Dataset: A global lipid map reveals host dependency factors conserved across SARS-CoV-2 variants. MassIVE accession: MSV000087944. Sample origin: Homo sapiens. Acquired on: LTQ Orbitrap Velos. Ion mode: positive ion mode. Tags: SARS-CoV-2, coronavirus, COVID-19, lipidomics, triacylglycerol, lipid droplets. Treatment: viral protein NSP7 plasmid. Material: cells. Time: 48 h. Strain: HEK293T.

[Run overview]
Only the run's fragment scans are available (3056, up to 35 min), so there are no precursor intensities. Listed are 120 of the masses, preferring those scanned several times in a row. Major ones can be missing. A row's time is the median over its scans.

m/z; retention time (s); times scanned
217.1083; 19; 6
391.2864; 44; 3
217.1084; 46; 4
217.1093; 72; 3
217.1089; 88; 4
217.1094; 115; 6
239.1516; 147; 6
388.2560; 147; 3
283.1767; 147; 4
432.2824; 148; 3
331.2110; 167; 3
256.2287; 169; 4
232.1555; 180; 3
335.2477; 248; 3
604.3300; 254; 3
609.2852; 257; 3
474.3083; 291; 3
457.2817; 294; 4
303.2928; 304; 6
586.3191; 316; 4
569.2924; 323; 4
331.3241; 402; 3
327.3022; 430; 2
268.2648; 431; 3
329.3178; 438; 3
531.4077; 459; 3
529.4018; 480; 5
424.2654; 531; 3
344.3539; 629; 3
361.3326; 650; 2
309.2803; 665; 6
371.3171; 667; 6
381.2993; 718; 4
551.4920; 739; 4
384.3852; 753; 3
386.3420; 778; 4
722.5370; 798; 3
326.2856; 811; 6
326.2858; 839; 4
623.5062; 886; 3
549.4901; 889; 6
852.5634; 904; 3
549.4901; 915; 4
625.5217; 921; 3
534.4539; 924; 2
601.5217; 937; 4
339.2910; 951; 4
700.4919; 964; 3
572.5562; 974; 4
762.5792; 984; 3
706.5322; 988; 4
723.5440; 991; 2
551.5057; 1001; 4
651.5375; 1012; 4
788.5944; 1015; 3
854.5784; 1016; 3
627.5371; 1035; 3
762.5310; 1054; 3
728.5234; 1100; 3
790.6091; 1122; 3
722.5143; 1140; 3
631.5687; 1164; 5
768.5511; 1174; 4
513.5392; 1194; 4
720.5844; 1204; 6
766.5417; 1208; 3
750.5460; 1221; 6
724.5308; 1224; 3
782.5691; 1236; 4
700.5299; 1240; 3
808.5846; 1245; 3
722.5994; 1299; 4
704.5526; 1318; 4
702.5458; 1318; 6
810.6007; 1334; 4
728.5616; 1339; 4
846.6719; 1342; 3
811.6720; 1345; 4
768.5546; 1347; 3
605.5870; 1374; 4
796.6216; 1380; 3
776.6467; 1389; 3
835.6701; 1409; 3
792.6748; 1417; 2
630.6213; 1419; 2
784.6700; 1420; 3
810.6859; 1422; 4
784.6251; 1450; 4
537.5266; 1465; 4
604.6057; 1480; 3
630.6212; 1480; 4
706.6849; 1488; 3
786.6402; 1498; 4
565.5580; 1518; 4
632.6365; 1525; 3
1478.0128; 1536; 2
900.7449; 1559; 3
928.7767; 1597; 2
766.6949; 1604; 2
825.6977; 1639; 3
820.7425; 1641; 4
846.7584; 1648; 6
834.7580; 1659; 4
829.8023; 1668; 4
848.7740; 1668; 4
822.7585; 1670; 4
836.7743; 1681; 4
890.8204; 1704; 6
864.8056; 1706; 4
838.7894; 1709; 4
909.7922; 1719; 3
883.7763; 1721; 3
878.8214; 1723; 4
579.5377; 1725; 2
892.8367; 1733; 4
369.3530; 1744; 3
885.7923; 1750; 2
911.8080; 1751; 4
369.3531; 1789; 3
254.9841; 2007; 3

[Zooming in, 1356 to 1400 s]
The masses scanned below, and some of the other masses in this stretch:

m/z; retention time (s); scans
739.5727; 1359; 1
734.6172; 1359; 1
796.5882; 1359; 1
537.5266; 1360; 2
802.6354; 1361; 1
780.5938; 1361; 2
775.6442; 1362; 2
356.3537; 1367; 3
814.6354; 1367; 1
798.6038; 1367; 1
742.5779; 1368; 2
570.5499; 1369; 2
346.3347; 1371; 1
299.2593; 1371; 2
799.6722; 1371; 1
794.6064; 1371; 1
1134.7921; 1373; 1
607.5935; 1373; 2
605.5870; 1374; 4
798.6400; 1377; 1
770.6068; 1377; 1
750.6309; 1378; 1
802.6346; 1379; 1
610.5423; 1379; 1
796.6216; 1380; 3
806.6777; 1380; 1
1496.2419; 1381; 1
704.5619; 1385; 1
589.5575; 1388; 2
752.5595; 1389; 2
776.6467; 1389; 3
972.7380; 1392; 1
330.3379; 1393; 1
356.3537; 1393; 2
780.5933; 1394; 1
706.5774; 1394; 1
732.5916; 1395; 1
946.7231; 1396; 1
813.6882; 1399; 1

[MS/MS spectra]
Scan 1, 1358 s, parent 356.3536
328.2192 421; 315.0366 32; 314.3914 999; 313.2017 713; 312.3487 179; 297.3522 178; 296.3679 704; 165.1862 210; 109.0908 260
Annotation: Ion formula C22H46NO2+; adduct and structure open. Much of the strong signal is not assigned to this ion.

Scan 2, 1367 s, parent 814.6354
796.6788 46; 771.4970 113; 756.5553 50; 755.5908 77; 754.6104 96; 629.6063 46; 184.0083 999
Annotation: Best ion formula, uncertain: C46H89NO8P+. Confidence 0.54.

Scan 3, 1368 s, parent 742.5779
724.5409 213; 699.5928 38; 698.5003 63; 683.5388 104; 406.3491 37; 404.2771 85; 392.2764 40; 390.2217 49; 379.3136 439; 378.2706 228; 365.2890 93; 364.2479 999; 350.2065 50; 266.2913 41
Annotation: Best ion formula, uncertain: C42H81NO7P+. A better scan would help confirm this.

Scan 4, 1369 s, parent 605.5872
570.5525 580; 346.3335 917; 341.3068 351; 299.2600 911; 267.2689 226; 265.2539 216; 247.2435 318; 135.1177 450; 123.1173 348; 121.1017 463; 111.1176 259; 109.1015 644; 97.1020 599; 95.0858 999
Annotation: Likely inorganic or metal-containing ion. A better scan would help confirm this. Confidence 0.78.

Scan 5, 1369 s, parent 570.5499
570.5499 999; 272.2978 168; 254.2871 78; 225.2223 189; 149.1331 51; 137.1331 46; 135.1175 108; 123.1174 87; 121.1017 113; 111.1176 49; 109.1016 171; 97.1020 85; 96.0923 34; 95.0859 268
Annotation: Fragments with one fitting formula: 135.1175 C10H15+, 123.1174 C9H15+, 121.1017 C9H13+, 109.1016 C8H13+, 95.0859 C7H11+.

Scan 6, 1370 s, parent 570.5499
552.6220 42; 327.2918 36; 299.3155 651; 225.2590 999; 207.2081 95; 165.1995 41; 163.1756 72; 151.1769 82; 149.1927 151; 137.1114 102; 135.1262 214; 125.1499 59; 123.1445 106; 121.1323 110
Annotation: Best ion formula, uncertain: C35H72NO4+. A better scan would help confirm this.

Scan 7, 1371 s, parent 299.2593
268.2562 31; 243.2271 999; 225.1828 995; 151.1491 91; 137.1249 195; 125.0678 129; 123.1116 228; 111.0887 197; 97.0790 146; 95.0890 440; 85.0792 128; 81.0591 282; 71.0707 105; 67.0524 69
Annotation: Ion formula C18H35O3+; adduct and structure open. A better scan would help confirm this. Much of the strong signal is not assigned to this ion.

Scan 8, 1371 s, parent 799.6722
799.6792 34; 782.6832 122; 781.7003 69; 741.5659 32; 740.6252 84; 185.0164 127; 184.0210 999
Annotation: Best ion formula, uncertain: C46H92N2O6P+. A better scan would help confirm this. Much of the strong signal is not assigned to this ion.

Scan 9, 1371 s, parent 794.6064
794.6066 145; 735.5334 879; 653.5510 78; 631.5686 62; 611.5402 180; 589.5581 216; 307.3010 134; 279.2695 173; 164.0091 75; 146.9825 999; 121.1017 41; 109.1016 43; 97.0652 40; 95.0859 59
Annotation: Peaks explained: 735.5334 C41H77NaO7P+, 611.5402 C39H72NaO3+, 589.5581 C39H73O3+, 307.3010 C21H39O+, 279.2695 C19H35O+, 146.9825 C2H5NaO4P+. Tentatively the lipid PC O-36:2 (C44H86NO7P, [M+Na]+). Confidence 0.65.

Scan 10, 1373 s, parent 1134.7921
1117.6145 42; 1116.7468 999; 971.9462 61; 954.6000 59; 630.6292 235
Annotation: Best ion formula, uncertain: C60H112NO18+.

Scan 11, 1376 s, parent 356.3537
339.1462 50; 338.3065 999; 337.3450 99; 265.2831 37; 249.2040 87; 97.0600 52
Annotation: Best ion formula, uncertain: C22H46NO2+. Much of the strong signal is not assigned to this ion.

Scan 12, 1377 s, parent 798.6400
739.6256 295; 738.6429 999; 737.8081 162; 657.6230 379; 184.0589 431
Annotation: Best ion formula, uncertain: C46H89NO7P+.

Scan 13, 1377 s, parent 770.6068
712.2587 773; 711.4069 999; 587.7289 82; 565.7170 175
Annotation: Ion formula C42H86NNaO7P+; adduct and structure open. A better scan would help confirm this. Much of the strong signal is not assigned to this ion.

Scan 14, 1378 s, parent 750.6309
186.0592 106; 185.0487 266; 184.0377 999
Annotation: Best ion formula, uncertain: C42H87NO7P+. The selected precursor is its M+2 isotope peak. Confidence 0.52.

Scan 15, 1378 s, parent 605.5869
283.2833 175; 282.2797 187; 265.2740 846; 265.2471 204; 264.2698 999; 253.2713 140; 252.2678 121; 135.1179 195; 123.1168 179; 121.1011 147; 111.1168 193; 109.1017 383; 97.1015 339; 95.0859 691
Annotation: Fragments with one fitting formula: 135.1179 C10H15+, 109.1017 C8H13+, 97.1015 C7H13+, 95.0859 C7H11+.

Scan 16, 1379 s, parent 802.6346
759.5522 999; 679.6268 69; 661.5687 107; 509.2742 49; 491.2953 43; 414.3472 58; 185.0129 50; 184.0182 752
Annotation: Best ion formula, uncertain: C45H89NO8P+. A better scan would help confirm this. Much of the strong signal is not assigned to this ion.

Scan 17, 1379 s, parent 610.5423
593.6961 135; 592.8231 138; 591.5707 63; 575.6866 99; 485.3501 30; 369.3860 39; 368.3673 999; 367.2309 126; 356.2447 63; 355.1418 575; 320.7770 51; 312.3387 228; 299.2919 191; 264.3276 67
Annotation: Ion formula C37H72NO5+; adduct and structure open. A better scan would help confirm this.

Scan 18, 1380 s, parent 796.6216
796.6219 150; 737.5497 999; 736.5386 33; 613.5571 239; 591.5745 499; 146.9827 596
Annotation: Fragment formulas: 737.5497 C41H79NaO7P+, 591.5745 C39H75O3+, 146.9827 C2H5NaO4P+. Best ion formula, uncertain: C44H88NNaO7P+. Confidence 0.80. Class: Glycerophospholipids.

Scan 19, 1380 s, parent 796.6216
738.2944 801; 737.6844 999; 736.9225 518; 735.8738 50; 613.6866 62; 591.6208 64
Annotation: Best ion formula, uncertain: C44H88NNaO7P+. A better scan would help confirm this. Much of the strong signal is not assigned to this ion.

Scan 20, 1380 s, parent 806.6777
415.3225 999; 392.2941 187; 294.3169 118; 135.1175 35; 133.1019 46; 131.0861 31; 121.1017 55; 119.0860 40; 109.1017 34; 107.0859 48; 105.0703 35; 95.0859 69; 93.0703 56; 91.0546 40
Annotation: Fragments with one fitting formula: 121.1017 C9H13+, 95.0859 C7H11+, 93.0703 C7H9+.

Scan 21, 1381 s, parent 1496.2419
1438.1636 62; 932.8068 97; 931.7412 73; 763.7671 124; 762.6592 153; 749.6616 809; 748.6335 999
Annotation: Best ion formula, uncertain: C84H173N2O14P2+. This ion alone may not settle the call. Much of the strong signal is not assigned to this ion.

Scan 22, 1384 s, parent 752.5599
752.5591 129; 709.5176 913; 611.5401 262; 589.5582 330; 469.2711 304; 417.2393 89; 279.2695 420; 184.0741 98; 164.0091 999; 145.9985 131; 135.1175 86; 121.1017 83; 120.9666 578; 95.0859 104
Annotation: Best ion formula, uncertain: C41H80NNaO7P+. Confidence 0.89. Class: Glycerophospholipids. A better scan would help confirm this.

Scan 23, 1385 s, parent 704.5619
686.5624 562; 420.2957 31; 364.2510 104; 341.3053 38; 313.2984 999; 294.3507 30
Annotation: Best ion formula, uncertain: C39H79NO7P+. Confidence 0.74. Class: Glycerophospholipids.

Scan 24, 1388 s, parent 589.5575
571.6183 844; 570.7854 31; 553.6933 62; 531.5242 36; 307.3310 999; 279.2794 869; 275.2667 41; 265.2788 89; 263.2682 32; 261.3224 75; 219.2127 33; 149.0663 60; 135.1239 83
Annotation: Ion formula C39H73O3+; adduct and structure open. A better scan would help confirm this. Much of the strong signal is not assigned to this ion.

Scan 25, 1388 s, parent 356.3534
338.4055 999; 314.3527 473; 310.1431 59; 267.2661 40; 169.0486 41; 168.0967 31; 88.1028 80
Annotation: Best ion formula, uncertain: C22H46NO2+. Much of the strong signal is not assigned to this ion.

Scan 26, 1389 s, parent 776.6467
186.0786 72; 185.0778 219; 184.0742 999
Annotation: Likely the lipid PC O-36:1 (C44H88NO7P, [M+H]+). The selected precursor is its M+2 isotope peak. Confidence 0.79.

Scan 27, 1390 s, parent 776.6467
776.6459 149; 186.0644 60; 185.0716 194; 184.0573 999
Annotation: Best ion formula, uncertain: C44H89NO7P+. The selected precursor is its M+2 isotope peak.

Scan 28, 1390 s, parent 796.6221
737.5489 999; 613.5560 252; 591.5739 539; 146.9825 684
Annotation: Assigned ions: 737.5489 C41H79NaO7P+, 613.5560 C39H74NaO3+, 591.5739 C39H75O3+, 146.9825 C2H5NaO4P+. Best ion formula, uncertain: C44H88NNaO7P+. Confidence 0.80. Class: Glycerophospholipids.

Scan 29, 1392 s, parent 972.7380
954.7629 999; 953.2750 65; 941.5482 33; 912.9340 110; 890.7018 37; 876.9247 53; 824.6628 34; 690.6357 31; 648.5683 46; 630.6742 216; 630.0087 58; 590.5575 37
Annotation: Best ion formula, uncertain: C54H102NO13+. A better scan would help confirm this.

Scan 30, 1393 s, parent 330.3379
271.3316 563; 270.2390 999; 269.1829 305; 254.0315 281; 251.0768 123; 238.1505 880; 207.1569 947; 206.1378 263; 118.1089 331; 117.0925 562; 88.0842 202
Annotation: Ion C20H44NO2+, likely [M+NH4]+ of C20H40O2; structure open. Much of the strong signal is not assigned to this ion.

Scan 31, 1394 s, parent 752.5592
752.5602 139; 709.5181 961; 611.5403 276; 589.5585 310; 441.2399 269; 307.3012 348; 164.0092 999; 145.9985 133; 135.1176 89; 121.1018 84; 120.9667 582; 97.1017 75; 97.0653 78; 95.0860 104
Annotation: Ion C41H80NNaO7P+, likely [M+Na]+ of C41H80NO7P; structure open. Confidence 0.82. Class: Glycerophospholipids. A better scan would help confirm this.

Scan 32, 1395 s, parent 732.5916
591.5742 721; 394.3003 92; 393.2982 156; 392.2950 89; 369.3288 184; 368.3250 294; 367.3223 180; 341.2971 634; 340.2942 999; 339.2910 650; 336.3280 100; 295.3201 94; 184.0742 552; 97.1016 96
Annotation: Peaks explained: 591.5742 C39H75O3+, 339.2910 C21H39O3+, 184.0742 C5H15NO4P+. Best ion formula, uncertain: C41H83NO7P+. Confidence 0.81. Class: Glycerophospholipids.

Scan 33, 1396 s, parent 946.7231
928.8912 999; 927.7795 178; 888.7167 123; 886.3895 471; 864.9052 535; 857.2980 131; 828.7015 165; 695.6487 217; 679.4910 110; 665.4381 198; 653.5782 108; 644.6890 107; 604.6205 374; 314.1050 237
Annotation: Best ion formula, uncertain: C52H100NO13+. A better scan would help confirm this.

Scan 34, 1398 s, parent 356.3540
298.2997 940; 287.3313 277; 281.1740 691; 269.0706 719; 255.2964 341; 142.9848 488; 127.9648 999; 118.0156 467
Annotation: Best ion formula, uncertain: C22H46NO2+. Much of the strong signal is not assigned to this ion.

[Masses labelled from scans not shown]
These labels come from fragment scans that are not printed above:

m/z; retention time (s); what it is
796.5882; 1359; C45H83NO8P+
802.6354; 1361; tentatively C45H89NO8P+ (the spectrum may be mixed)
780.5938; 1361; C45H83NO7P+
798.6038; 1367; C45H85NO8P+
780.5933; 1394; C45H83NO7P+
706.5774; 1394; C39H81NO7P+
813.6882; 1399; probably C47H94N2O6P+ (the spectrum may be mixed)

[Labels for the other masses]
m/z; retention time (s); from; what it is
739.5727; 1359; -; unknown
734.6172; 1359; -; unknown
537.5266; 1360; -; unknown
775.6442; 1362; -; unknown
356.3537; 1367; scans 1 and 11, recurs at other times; probably C22H46NO2+ (the spectrum may be mixed) (perhaps background, or a peak's tail)
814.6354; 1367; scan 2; tentatively C46H89NO8P+
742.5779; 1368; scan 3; tentatively C42H81NO7P+
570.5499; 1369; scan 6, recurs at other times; tentatively C35H72NO4+ (perhaps background, or a peak's tail)
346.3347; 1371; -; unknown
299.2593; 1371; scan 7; probably C18H35O3+ (the spectrum may be mixed)
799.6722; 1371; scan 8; tentatively C46H92N2O6P+ (the spectrum may be mixed)
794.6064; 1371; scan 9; tentatively PC O-36:2, C44H86NO7P [M+Na]+
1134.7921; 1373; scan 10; tentatively C60H112NO18+
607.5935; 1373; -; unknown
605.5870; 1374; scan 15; unknown
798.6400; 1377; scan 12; tentatively C46H89NO7P+
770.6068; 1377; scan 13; probably C42H86NNaO7P+ (the spectrum may be mixed)
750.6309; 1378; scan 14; perhaps an isotope peak of C42H87NO7P+
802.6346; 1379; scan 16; tentatively C45H89NO8P+ (the spectrum may be mixed)
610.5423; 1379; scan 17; probably C37H72NO5+
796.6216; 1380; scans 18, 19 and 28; tentatively C44H88NNaO7P+
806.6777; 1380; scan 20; unknown
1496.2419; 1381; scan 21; tentatively C84H173N2O14P2+ (the spectrum may be mixed)
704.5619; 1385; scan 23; tentatively C39H79NO7P+
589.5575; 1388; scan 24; probably C39H73O3+ (the spectrum may be mixed)
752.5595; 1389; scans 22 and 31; probably C41H80NO7P [M+Na]+
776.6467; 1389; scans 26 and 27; perhaps an isotope peak of C44H89NO7P+
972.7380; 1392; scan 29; tentatively C54H102NO13+
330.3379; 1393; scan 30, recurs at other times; probably C20H40O2 [M+NH4]+ (the spectrum may be mixed) (perhaps background, or a peak's tail)
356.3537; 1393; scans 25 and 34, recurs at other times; tentatively C22H46NO2+ (the spectrum may be mixed) (perhaps background, or a peak's tail)
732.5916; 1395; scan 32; tentatively C41H83NO7P+
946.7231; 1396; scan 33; tentatively C52H100NO13+